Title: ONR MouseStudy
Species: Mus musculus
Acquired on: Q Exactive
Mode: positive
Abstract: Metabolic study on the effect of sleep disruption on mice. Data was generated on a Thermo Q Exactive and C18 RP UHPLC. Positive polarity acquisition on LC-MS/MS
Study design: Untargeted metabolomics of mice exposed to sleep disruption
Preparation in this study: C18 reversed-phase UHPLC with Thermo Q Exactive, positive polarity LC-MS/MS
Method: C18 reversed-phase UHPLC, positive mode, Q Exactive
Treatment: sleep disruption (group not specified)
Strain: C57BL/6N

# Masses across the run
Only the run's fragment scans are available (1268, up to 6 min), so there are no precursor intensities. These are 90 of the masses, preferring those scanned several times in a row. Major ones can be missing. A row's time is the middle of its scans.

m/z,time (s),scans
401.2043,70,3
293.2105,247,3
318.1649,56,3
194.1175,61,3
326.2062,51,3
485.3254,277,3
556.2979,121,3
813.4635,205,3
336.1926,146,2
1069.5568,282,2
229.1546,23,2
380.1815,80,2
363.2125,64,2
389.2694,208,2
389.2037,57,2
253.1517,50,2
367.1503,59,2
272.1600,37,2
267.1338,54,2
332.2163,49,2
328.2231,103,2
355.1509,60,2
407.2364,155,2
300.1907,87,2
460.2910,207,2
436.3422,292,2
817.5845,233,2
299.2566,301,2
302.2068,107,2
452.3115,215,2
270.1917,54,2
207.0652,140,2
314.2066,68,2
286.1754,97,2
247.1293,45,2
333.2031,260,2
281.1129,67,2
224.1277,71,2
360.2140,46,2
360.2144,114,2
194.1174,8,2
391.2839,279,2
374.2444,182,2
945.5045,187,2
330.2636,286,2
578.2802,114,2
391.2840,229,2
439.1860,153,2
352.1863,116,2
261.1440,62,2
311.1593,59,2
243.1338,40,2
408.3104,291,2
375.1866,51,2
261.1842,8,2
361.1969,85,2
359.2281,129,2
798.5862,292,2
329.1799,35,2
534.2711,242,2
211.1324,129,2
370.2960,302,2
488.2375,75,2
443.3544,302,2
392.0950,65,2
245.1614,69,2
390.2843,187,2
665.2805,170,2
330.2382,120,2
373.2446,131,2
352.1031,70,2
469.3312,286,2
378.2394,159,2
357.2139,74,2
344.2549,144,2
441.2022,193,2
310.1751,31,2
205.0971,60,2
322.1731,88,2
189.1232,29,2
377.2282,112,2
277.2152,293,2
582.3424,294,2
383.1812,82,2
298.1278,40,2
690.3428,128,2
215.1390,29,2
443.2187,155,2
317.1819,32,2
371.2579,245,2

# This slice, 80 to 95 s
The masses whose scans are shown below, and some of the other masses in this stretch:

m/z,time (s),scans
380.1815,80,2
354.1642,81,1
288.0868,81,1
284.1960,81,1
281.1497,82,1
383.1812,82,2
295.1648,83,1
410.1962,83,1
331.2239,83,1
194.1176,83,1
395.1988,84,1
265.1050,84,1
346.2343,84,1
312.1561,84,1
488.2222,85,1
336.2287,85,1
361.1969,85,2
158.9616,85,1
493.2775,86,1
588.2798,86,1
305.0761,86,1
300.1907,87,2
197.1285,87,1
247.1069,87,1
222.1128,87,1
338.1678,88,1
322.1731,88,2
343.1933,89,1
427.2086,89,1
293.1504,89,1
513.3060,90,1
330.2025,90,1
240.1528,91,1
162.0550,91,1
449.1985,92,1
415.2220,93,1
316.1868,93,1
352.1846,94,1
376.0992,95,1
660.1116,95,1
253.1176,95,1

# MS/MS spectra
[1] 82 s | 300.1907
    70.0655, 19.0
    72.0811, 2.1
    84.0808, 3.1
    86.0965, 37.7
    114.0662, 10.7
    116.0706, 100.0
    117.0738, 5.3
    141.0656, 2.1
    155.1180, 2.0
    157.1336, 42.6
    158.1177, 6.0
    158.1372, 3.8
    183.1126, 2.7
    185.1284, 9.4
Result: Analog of H-Ile-Pro-OH (CCC(C)C(N)C(=O)N1CCCC1C(=O)O); mass difference +71.0371, +C3H5NO. 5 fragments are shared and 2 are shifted. So [M+H]+ of C14H25N3O4. The formula is firmer than the structure.
Peak formulas, by exact mass:
70.0655 C4H8N+
72.0811 C4H10N+
86.0965 C5H12N+
116.0706 C5H10NO2+
157.1336 C8H17N2O+
183.1126 C9H15N2O2+

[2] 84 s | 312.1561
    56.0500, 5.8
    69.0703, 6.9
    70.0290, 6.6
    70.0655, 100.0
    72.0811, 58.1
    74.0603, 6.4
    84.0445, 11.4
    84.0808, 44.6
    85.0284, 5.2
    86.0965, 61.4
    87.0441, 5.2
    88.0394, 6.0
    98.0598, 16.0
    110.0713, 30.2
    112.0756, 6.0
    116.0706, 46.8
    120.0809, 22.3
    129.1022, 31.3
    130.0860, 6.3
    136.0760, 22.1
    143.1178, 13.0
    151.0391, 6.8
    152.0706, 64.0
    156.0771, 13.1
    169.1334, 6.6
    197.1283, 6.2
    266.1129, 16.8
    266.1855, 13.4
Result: Best ion formula, uncertain: C17H23NNaO3+. Another ion of the same compound would help confirm this. Estimated probability 0.81.
Peak formulas, by exact mass:
56.0500 C3H6N+
69.0703 C5H9+
70.0290 C3H4NO+
70.0655 C4H8N+
72.0811 C4H10N+
74.0603 C3H8NO+
84.0445 C4H6NO+
84.0808 C5H10N+
85.0284 C4H5O2+
86.0965 C5H12N+
87.0441 C4H7O2+
88.0394 C3H6NO2+
98.0598 C5H8NO+
116.0706 C5H10NO2+
120.0809 C8H10N+
130.0860 C6H12NO2+
136.0760 C8H10NO+
151.0391 C8H7O3+
152.0706 C8H10NO2+

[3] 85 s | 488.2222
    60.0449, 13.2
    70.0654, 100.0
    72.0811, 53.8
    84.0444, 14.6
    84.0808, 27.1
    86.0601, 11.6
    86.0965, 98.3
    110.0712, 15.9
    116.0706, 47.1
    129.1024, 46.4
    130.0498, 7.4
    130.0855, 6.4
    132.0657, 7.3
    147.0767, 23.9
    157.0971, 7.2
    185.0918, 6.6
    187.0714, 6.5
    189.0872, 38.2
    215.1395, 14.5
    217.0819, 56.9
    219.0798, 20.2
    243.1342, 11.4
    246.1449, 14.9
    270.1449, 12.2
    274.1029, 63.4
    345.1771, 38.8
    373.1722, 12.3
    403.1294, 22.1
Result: Small ions: 132.0657 C5H10NO3+, 130.0498 C5H8NO3+, 116.0706 C5H10NO2+, 86.0965 C5H12N+, 86.0601 C4H8NO+, 84.0808 C5H10N+, 84.0444 C4H6NO+, 72.0811 C4H10N+, 70.0654 C4H8N+, 60.0449 C2H6NO+. Often a marker: 86.0965 (leucine or isoleucine immonium), 84.0808 (lysine or pipecolate immonium), 70.0654 (proline immonium); isomers are possible.

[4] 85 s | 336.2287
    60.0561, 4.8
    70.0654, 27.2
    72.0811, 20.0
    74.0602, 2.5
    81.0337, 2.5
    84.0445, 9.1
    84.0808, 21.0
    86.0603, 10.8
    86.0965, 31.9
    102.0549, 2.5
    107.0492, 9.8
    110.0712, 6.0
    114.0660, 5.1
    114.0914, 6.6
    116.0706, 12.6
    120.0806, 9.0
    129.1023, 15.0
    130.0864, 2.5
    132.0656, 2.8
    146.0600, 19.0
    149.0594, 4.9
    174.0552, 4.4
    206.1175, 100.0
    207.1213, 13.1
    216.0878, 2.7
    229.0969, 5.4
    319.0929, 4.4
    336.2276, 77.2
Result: Likely formula C18H29N3O3 ([M+H]+, ion C18H30N3O3+). Estimated probability 0.74.
Candidates for C18H29N3O3 [M+H]+, with the chance of each:
CC(=O)NCCCCNCCCNC(=O)CCc1ccc(O)cc1 (in silico) 0.15
CC(=O)NCCCNCCCCNC(=O)CCc1ccc(O)cc1 (in silico) 0.03
none of these 0.82
Peak formulas, by exact mass:
70.0654 C4H8N+
72.0811 C4H10N+
84.0445 C4H6NO+
84.0808 C5H10N+
86.0603 C4H8NO+
86.0965 C5H12N+
107.0492 C7H7O+
110.0712 C5H8N3+
114.0660 C4H8N3O+
114.0914 C6H12NO+
116.0706 C5H10NO2+
120.0806 C8H10N+
129.1023 C6H13N2O+
146.0600 C9H8NO+
149.0594 C9H9O2+
174.0552 C10H8NO2+
206.1175 C12H16NO2+
336.2276 C18H30N3O3+ (precursor)

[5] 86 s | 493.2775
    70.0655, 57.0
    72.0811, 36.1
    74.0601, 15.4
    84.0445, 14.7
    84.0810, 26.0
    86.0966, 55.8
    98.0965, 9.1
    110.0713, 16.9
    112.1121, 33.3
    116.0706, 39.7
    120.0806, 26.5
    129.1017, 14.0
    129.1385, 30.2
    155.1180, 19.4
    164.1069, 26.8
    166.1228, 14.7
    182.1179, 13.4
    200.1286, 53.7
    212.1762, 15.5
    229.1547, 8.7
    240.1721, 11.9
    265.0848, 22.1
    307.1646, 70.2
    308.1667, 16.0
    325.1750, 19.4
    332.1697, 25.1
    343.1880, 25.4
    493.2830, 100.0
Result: Likely formula C28H36N4O4 ([M+H]+, ion C28H37N4O4+). Estimated probability 0.76.
Candidates for C28H36N4O4 [M+H]+, with the chance of each:
O=C1C2c3cc(ccc3OC2c2ccc(O)cc2)C2CC(O)=NCCCN1CCCCNCCCN2 0.44
O=C1CC2NCCCNCCCCN(CCCN1)C(=O)C=Cc1ccc(O)c(c1)Oc1ccc2cc1 0.11
none of these 0.45
Peak formulas, by exact mass:
70.0655 C4H8N+
72.0811 C4H10N+
74.0601 C3H8NO+
84.0445 C4H6NO+
84.0810 C5H10N+
86.0966 C5H12N+
98.0965 C6H12N+
110.0713 C5H8N3+
112.1121 C7H14N+
116.0706 C5H10NO2+
120.0806 C8H10N+
129.1017 C6H13N2O+
129.1385 C7H17N2+
155.1180 C8H15N2O+
164.1069 C10H14NO+
166.1228 C10H16NO+
182.1179 C10H16NO2+
200.1286 C10H18NO3+
212.1762 C11H22N3O+
229.1547 C11H21N2O3+
307.1646 C16H23N2O4+
343.1880 C19H25N3O3+•
493.2830 C28H37N4O4+ (precursor)

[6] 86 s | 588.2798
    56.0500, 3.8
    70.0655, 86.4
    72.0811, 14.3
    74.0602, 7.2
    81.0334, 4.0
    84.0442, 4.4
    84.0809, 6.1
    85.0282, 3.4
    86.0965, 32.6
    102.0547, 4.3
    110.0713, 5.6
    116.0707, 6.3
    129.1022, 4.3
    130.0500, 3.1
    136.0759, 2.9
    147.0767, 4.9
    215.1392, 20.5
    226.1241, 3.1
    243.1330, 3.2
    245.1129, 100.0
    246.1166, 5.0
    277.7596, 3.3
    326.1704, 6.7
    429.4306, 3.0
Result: Small ions: 116.0707 C5H10NO2+, 86.0965 C5H12N+, 84.0809 C5H10N+, 74.0602 C3H8NO+, 72.0811 C4H10N+, 70.0655 C4H8N+. Often a marker: 86.0965 (leucine or isoleucine immonium), 70.0655 (proline immonium); isomers are possible.

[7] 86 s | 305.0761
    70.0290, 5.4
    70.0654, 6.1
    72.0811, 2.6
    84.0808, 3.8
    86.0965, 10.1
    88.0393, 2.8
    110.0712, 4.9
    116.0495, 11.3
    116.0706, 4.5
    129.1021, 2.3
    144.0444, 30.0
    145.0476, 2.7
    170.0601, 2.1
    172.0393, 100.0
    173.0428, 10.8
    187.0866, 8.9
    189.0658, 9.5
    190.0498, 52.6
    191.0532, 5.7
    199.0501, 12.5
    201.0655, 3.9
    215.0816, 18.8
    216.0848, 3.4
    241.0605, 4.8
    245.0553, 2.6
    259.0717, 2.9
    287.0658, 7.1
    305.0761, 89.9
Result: Likely formula C14H12N2O6 ([M+H]+, ion C14H13N2O6+). Estimated probability 1.00. Class: Carboxylic acids and derivatives.
Peak formulas, by exact mass:
70.0290 C3H4NO+
70.0654 C4H8N+
116.0495 C8H6N+
144.0444 C9H6NO+
172.0393 C10H6NO2+
187.0866 C11H11N2O+
189.0658 C10H9N2O2+
190.0498 C10H8NO3+
199.0501 C11H7N2O2+
215.0816 C12H11N2O2+ (loss of C2H2O4)
241.0605 C13H9N2O3+ (loss of CH2O2 + H2O)
287.0658 C14H11N2O5+ (loss of H2O)
305.0761 C14H13N2O6+ (precursor)

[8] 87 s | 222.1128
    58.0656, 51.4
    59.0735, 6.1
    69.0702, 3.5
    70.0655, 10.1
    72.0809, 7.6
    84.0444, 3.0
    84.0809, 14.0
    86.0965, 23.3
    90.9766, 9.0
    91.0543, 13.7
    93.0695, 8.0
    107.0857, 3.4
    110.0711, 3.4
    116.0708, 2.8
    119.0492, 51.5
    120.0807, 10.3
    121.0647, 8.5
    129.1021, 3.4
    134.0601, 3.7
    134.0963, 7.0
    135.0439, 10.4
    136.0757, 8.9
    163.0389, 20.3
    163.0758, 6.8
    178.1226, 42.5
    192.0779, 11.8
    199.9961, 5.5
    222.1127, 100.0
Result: Best ion formula, uncertain: C12H16NO3+. Estimated probability 0.74.
Peak formulas, by exact mass:
58.0656 C3H8N+
69.0702 C5H9+
70.0655 C4H8N+
72.0809 C4H10N+
84.0444 C4H6NO+
84.0809 C5H10N+
86.0965 C5H12N+
91.0543 C7H7+
93.0695 C7H9+
107.0857 C8H11+
116.0708 C5H10NO2+
119.0492 C8H7O+
120.0807 C8H10N+
121.0647 C8H9O+
134.0601 C8H8NO+ (loss of C4H8O2)
134.0963 C9H12N+ (loss of C3H4O3)
135.0439 C8H7O2+ (loss of C4H9NO)
136.0757 C8H10NO+ (loss of C4H6O2)
163.0389 C9H7O3+ (loss of C3H9N)
163.0758 C10H11O2+ (loss of C2H5NO)
178.1226 C11H16NO+ (loss of CO2)
192.0779 C11H12O3+•
222.1127 C12H16NO3+ (precursor)

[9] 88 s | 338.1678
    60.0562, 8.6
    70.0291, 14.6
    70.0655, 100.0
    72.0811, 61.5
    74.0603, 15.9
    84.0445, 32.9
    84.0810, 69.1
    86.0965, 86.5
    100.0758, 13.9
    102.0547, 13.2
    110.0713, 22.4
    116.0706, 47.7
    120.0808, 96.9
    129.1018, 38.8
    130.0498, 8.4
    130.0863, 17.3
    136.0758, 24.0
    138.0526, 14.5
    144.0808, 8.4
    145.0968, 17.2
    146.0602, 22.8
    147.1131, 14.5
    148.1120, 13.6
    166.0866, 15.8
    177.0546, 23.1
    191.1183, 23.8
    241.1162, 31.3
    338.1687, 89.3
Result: Likely formula C16H23N3O5 ([M+H]+, ion C16H24N3O5+). Estimated probability 0.96.
Peak formulas, by exact mass:
70.0291 C3H4NO+
70.0655 C4H8N+
72.0811 C4H10N+
74.0603 C3H8NO+
84.0445 C4H6NO+
84.0810 C5H10N+
86.0965 C5H12N+
100.0758 C5H10NO+
102.0547 C4H8NO2+
110.0713 C5H8N3+
116.0706 C5H10NO2+
120.0808 C8H10N+
129.1018 C6H13N2O+
130.0498 C5H8NO3+
130.0863 C6H12NO2+
136.0758 C8H10NO+
144.0808 C10H10N+
145.0968 C6H13N2O2+
146.0602 C9H8NO+
147.1131 C6H15N2O2+
148.1120 C10H14N+
166.0866 C9H12NO2+
177.0546 C10H9O3+
191.1183 C11H15N2O+
338.1687 C16H24N3O5+ (precursor)

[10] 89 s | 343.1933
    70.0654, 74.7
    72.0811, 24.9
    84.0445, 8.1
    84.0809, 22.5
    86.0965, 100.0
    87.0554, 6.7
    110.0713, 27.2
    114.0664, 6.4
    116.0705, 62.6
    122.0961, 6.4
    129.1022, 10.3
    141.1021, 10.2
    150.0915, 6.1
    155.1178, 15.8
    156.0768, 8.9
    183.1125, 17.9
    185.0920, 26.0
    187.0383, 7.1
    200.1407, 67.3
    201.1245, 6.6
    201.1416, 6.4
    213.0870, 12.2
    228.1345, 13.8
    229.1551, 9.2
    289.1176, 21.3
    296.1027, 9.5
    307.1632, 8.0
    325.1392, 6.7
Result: Small ions: 122.0961 C8H12N+, 116.0705 C5H10NO2+, 87.0554 C3H7N2O+, 86.0965 C5H12N+, 84.0809 C5H10N+, 84.0445 C4H6NO+, 72.0811 C4H10N+, 70.0654 C4H8N+. Often a marker: 86.0965 (leucine or isoleucine immonium), 84.0809 (lysine or pipecolate immonium), 70.0654 (proline immonium); isomers are possible.

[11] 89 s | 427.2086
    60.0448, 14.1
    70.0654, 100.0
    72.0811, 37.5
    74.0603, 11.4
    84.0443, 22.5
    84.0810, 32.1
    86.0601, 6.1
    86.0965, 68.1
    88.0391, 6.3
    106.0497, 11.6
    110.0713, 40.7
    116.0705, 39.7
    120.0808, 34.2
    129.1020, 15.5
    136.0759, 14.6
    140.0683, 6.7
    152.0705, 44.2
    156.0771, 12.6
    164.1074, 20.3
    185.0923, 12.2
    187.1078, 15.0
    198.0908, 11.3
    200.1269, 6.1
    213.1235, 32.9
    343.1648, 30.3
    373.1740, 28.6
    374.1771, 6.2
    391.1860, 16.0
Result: Small ions: 164.1074 C10H14NO+, 136.0759 C8H10NO+, 120.0808 C8H10N+, 116.0705 C5H10NO2+, 106.0497 C3H8NO3+, 88.0391 C3H6NO2+, 86.0965 C5H12N+, 86.0601 C4H8NO+, 84.0810 C5H10N+, 84.0443 C4H6NO+, 74.0603 C3H8NO+, 72.0811 C4H10N+, 70.0654 C4H8N+, 60.0448 C2H6NO+. Often a marker: 120.0808 (phenylalanine immonium), 86.0965 (leucine or isoleucine immonium), 84.0810 (lysine or pipecolate immonium); isomers are possible. Formula candidates: C20H31N2O8+, score 0.12.

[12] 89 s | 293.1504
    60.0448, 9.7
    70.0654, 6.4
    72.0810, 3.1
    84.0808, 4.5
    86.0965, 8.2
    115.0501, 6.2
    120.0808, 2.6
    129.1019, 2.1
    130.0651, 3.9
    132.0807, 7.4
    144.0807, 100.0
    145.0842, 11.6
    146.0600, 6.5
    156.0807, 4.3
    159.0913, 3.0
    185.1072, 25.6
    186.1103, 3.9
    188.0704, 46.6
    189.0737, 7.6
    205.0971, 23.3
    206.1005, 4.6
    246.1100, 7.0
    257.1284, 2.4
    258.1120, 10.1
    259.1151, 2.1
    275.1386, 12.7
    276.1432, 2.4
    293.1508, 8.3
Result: Best ion formula, uncertain: C15H21N2O4+. Estimated probability 0.82.
Peak formulas, by exact mass:
60.0448 C2H6NO+
70.0654 C4H8N+
84.0808 C5H10N+
86.0965 C5H12N+
115.0501 C4H7N2O2+
132.0807 C9H10N+
144.0807 C10H10N+
146.0600 C9H8NO+
156.0807 C11H10N+
185.1072 C12H13N2+
188.0704 C11H10NO2+
205.0971 C11H13N2O2+ (loss of C4H8O2)
258.1120 C15H16NO3+ (loss of H2O + NH3)
275.1386 C15H19N2O3+ (loss of H2O)
293.1508 C15H21N2O4+ (precursor)

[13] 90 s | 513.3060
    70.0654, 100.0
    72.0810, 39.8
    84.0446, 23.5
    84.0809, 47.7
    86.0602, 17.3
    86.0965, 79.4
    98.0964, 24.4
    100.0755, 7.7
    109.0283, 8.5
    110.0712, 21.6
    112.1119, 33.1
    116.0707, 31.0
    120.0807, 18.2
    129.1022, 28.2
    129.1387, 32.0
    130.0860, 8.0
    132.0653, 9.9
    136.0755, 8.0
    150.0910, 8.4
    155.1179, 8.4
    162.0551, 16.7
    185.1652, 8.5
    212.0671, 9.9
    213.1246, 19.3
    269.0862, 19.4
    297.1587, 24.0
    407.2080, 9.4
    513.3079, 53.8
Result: Small ions: 132.0653 C5H10NO3+, 129.1387 C7H17N2+, 120.0807 C8H10N+, 116.0707 C5H10NO2+, 112.1119 C7H14N+, 98.0964 C6H12N+, 86.0965 C5H12N+, 86.0602 C4H8NO+, 84.0809 C5H10N+, 84.0446 C4H6NO+, 72.0810 C4H10N+, 70.0654 C4H8N+. Often a marker: 120.0807 (phenylalanine immonium), 86.0965 (leucine or isoleucine immonium), 84.0809 (lysine or pipecolate immonium); isomers are possible.

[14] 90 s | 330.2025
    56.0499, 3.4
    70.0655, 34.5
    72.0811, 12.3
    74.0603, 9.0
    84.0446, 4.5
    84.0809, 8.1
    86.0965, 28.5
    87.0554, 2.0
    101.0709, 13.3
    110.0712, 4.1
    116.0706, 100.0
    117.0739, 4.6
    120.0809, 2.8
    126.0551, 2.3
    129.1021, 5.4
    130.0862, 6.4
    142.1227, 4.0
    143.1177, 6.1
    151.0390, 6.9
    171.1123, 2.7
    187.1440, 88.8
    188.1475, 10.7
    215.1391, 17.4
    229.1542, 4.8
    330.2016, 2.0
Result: Likely formula C15H27N3O5 ([M+H]+, ion C15H28N3O5+). Estimated probability 0.98. Class: Carboxylic acids and derivatives.
Candidates for C15H27N3O5 [M+H]+, with the chance of each:
Thr-Ile-Pro, CCC(C)C(NC(=O)C(N)C(C)O)C(=O)N1CCCC1C(=O)O 0.17
Thr-Leu-Pro, CC(C)CC(NC(=O)C(N)C(C)O)C(=O)N1CCCC1C(=O)O 0.09
none of these 0.74
Peak formulas, by exact mass:
70.0655 C4H8N+
72.0811 C4H10N+
74.0603 C3H8NO+
84.0446 C4H6NO+
84.0809 C5H10N+
86.0965 C5H12N+
101.0709 C4H9N2O+
110.0712 C5H8N3+
116.0706 C5H10NO2+
129.1021 C6H13N2O+
130.0862 C6H12NO2+
143.1177 C7H15N2O+
151.0390 C8H7O3+
187.1440 C9H19N2O2+
215.1391 C10H19N2O3+
229.1542 C11H21N2O3+
330.2016 C15H28N3O5+ (precursor)

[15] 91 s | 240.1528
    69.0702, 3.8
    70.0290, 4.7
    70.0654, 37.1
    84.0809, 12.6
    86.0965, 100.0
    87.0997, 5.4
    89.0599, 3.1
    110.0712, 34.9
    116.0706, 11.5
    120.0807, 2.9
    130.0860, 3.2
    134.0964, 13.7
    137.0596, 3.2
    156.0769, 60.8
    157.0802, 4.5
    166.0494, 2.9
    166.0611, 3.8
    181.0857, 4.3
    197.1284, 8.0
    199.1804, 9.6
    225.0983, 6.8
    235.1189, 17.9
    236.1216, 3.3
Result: Small ions: 134.0964 C9H12N+, 86.0965 C5H12N+, 84.0809 C5H10N+, 70.0654 C4H8N+. Often a marker: 86.0965 (leucine or isoleucine immonium), 70.0654 (proline immonium); isomers are possible.

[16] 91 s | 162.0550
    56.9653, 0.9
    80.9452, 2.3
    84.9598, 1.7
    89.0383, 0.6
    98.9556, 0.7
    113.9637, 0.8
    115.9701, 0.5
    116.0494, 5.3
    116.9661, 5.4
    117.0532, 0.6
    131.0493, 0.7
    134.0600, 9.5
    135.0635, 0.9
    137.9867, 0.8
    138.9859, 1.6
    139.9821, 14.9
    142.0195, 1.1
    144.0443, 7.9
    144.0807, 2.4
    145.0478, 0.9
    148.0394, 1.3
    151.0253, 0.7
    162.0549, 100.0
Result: Likely formula C9H7NO2 ([M+H]+, ion C9H8NO2+).

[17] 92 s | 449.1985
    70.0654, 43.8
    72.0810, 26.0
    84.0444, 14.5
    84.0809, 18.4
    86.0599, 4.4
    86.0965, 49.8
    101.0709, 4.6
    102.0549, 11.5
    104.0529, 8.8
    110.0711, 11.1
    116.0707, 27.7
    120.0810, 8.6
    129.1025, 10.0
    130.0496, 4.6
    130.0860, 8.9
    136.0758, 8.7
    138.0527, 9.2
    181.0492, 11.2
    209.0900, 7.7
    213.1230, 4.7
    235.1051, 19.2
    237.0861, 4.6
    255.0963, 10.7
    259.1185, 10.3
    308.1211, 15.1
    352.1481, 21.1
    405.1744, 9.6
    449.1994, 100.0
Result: Likely formula C19H30N4O7 ([M+Na]+, ion C19H30N4NaO7+). This scan alone may not settle the call. Estimated probability 0.86.
Peak formulas, by exact mass:
70.0654 C4H8N+
72.0810 C4H10N+
84.0444 C4H6NO+
84.0809 C5H10N+
86.0599 C4H8NO+
86.0965 C5H12N+
101.0709 C4H9N2O+
102.0549 C4H8NO2+
110.0711 C5H8N3+
116.0707 C5H10NO2+
120.0810 C8H10N+
129.1025 C6H13N2O+
130.0496 C5H8NO3+
130.0860 C6H12NO2+
136.0758 C8H10NO+
138.0527 C5H9NNaO2+
209.0900 C8H14N2NaO3+
213.1230 C10H17N2O3+
237.0861 C11H13N2O4+
308.1211 C12H19N3NaO5+
449.1994 C19H30N4NaO7+ (precursor)

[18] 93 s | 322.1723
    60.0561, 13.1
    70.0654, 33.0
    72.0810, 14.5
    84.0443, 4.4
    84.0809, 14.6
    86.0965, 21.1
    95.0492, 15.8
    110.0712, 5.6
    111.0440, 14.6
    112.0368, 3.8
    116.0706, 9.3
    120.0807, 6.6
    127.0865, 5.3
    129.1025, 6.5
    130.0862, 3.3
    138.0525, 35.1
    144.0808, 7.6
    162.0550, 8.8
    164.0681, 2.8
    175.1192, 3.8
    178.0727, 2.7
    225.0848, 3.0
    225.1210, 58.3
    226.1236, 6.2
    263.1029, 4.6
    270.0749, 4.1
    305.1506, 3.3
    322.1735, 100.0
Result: Appears at about the same time as scan 1, and together they fit one molecule, C14H25N3O4, as [M+H]+ there and [M+Na]+ here. So this ion is probably C14H25N3NaO4+.
Peak formulas, by exact mass:
70.0654 C4H8N+
72.0810 C4H10N+
84.0443 C4H6NO+
84.0809 C5H10N+
86.0965 C5H12N+
95.0492 C6H7O+
110.0712 C5H8N3+
111.0440 C6H7O2+
112.0368 C3H7NNaO2+
116.0706 C5H10NO2+
120.0807 C8H10N+
127.0865 C6H11N2O+
129.1025 C6H13N2O+
130.0862 C6H12NO2+
138.0525 C5H9NNaO2+
144.0808 C10H10N+
162.0550 C9H8NO2+
164.0681 C7H11NNaO2+
225.0848 C8H14N2NaO4+ (loss of C6H11N)
225.1210 C9H18N2NaO3+ (loss of C5H7NO)
322.1735 C14H25N3NaO4+ (precursor)

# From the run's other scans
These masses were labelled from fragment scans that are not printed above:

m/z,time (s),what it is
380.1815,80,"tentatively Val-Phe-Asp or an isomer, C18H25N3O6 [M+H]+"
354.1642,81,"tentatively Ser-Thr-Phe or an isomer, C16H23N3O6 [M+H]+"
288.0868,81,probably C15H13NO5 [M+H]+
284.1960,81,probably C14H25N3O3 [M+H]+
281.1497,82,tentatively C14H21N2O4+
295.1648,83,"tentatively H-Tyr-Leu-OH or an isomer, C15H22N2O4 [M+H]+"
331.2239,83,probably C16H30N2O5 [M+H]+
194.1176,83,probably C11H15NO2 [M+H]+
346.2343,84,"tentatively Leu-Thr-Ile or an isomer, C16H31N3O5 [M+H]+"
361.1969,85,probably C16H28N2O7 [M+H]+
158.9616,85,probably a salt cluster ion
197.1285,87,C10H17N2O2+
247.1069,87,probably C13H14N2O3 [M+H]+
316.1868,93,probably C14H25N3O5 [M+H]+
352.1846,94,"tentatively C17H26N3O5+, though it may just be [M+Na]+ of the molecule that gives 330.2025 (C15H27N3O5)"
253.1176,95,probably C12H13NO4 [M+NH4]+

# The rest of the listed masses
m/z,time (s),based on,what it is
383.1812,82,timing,probably [M+Na]+ of the molecule that gives 361.1969 (C16H28N2O7)
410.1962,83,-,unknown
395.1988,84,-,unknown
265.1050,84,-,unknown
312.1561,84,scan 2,tentatively C17H23NNaO3+
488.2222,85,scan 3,unknown
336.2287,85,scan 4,probably C18H29N3O3 [M+H]+
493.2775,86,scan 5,probably C28H36N4O4 [M+H]+
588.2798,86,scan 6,unknown
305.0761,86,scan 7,probably C14H12N2O6 [M+H]+
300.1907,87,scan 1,probably C14H25N3O4 [M+H]+
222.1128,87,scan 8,tentatively C12H16NO3+
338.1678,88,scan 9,probably C16H23N3O5 [M+H]+
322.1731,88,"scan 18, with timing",probably [M+Na]+ of the molecule that gives 300.1907 (C14H25N3O4)
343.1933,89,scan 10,unknown
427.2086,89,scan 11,unknown
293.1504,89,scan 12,tentatively C15H21N2O4+
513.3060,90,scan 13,unknown
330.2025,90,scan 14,probably C15H27N3O5 [M+H]+
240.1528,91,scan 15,unknown
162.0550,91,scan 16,probably C9H7NO2 [M+H]+
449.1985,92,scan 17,probably C19H30N4O7 [M+Na]+
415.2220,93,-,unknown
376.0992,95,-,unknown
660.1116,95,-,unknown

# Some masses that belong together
- At 85 s, 2 masses probably come from one molecule, C16H28N2O7: 361.1969 [M+H]+ and 383.1812 [M+Na]+.
- At 87 s, 2 masses probably come from one molecule, C14H25N3O4: 300.1907 [M+H]+ and 322.1731 [M+Na]+.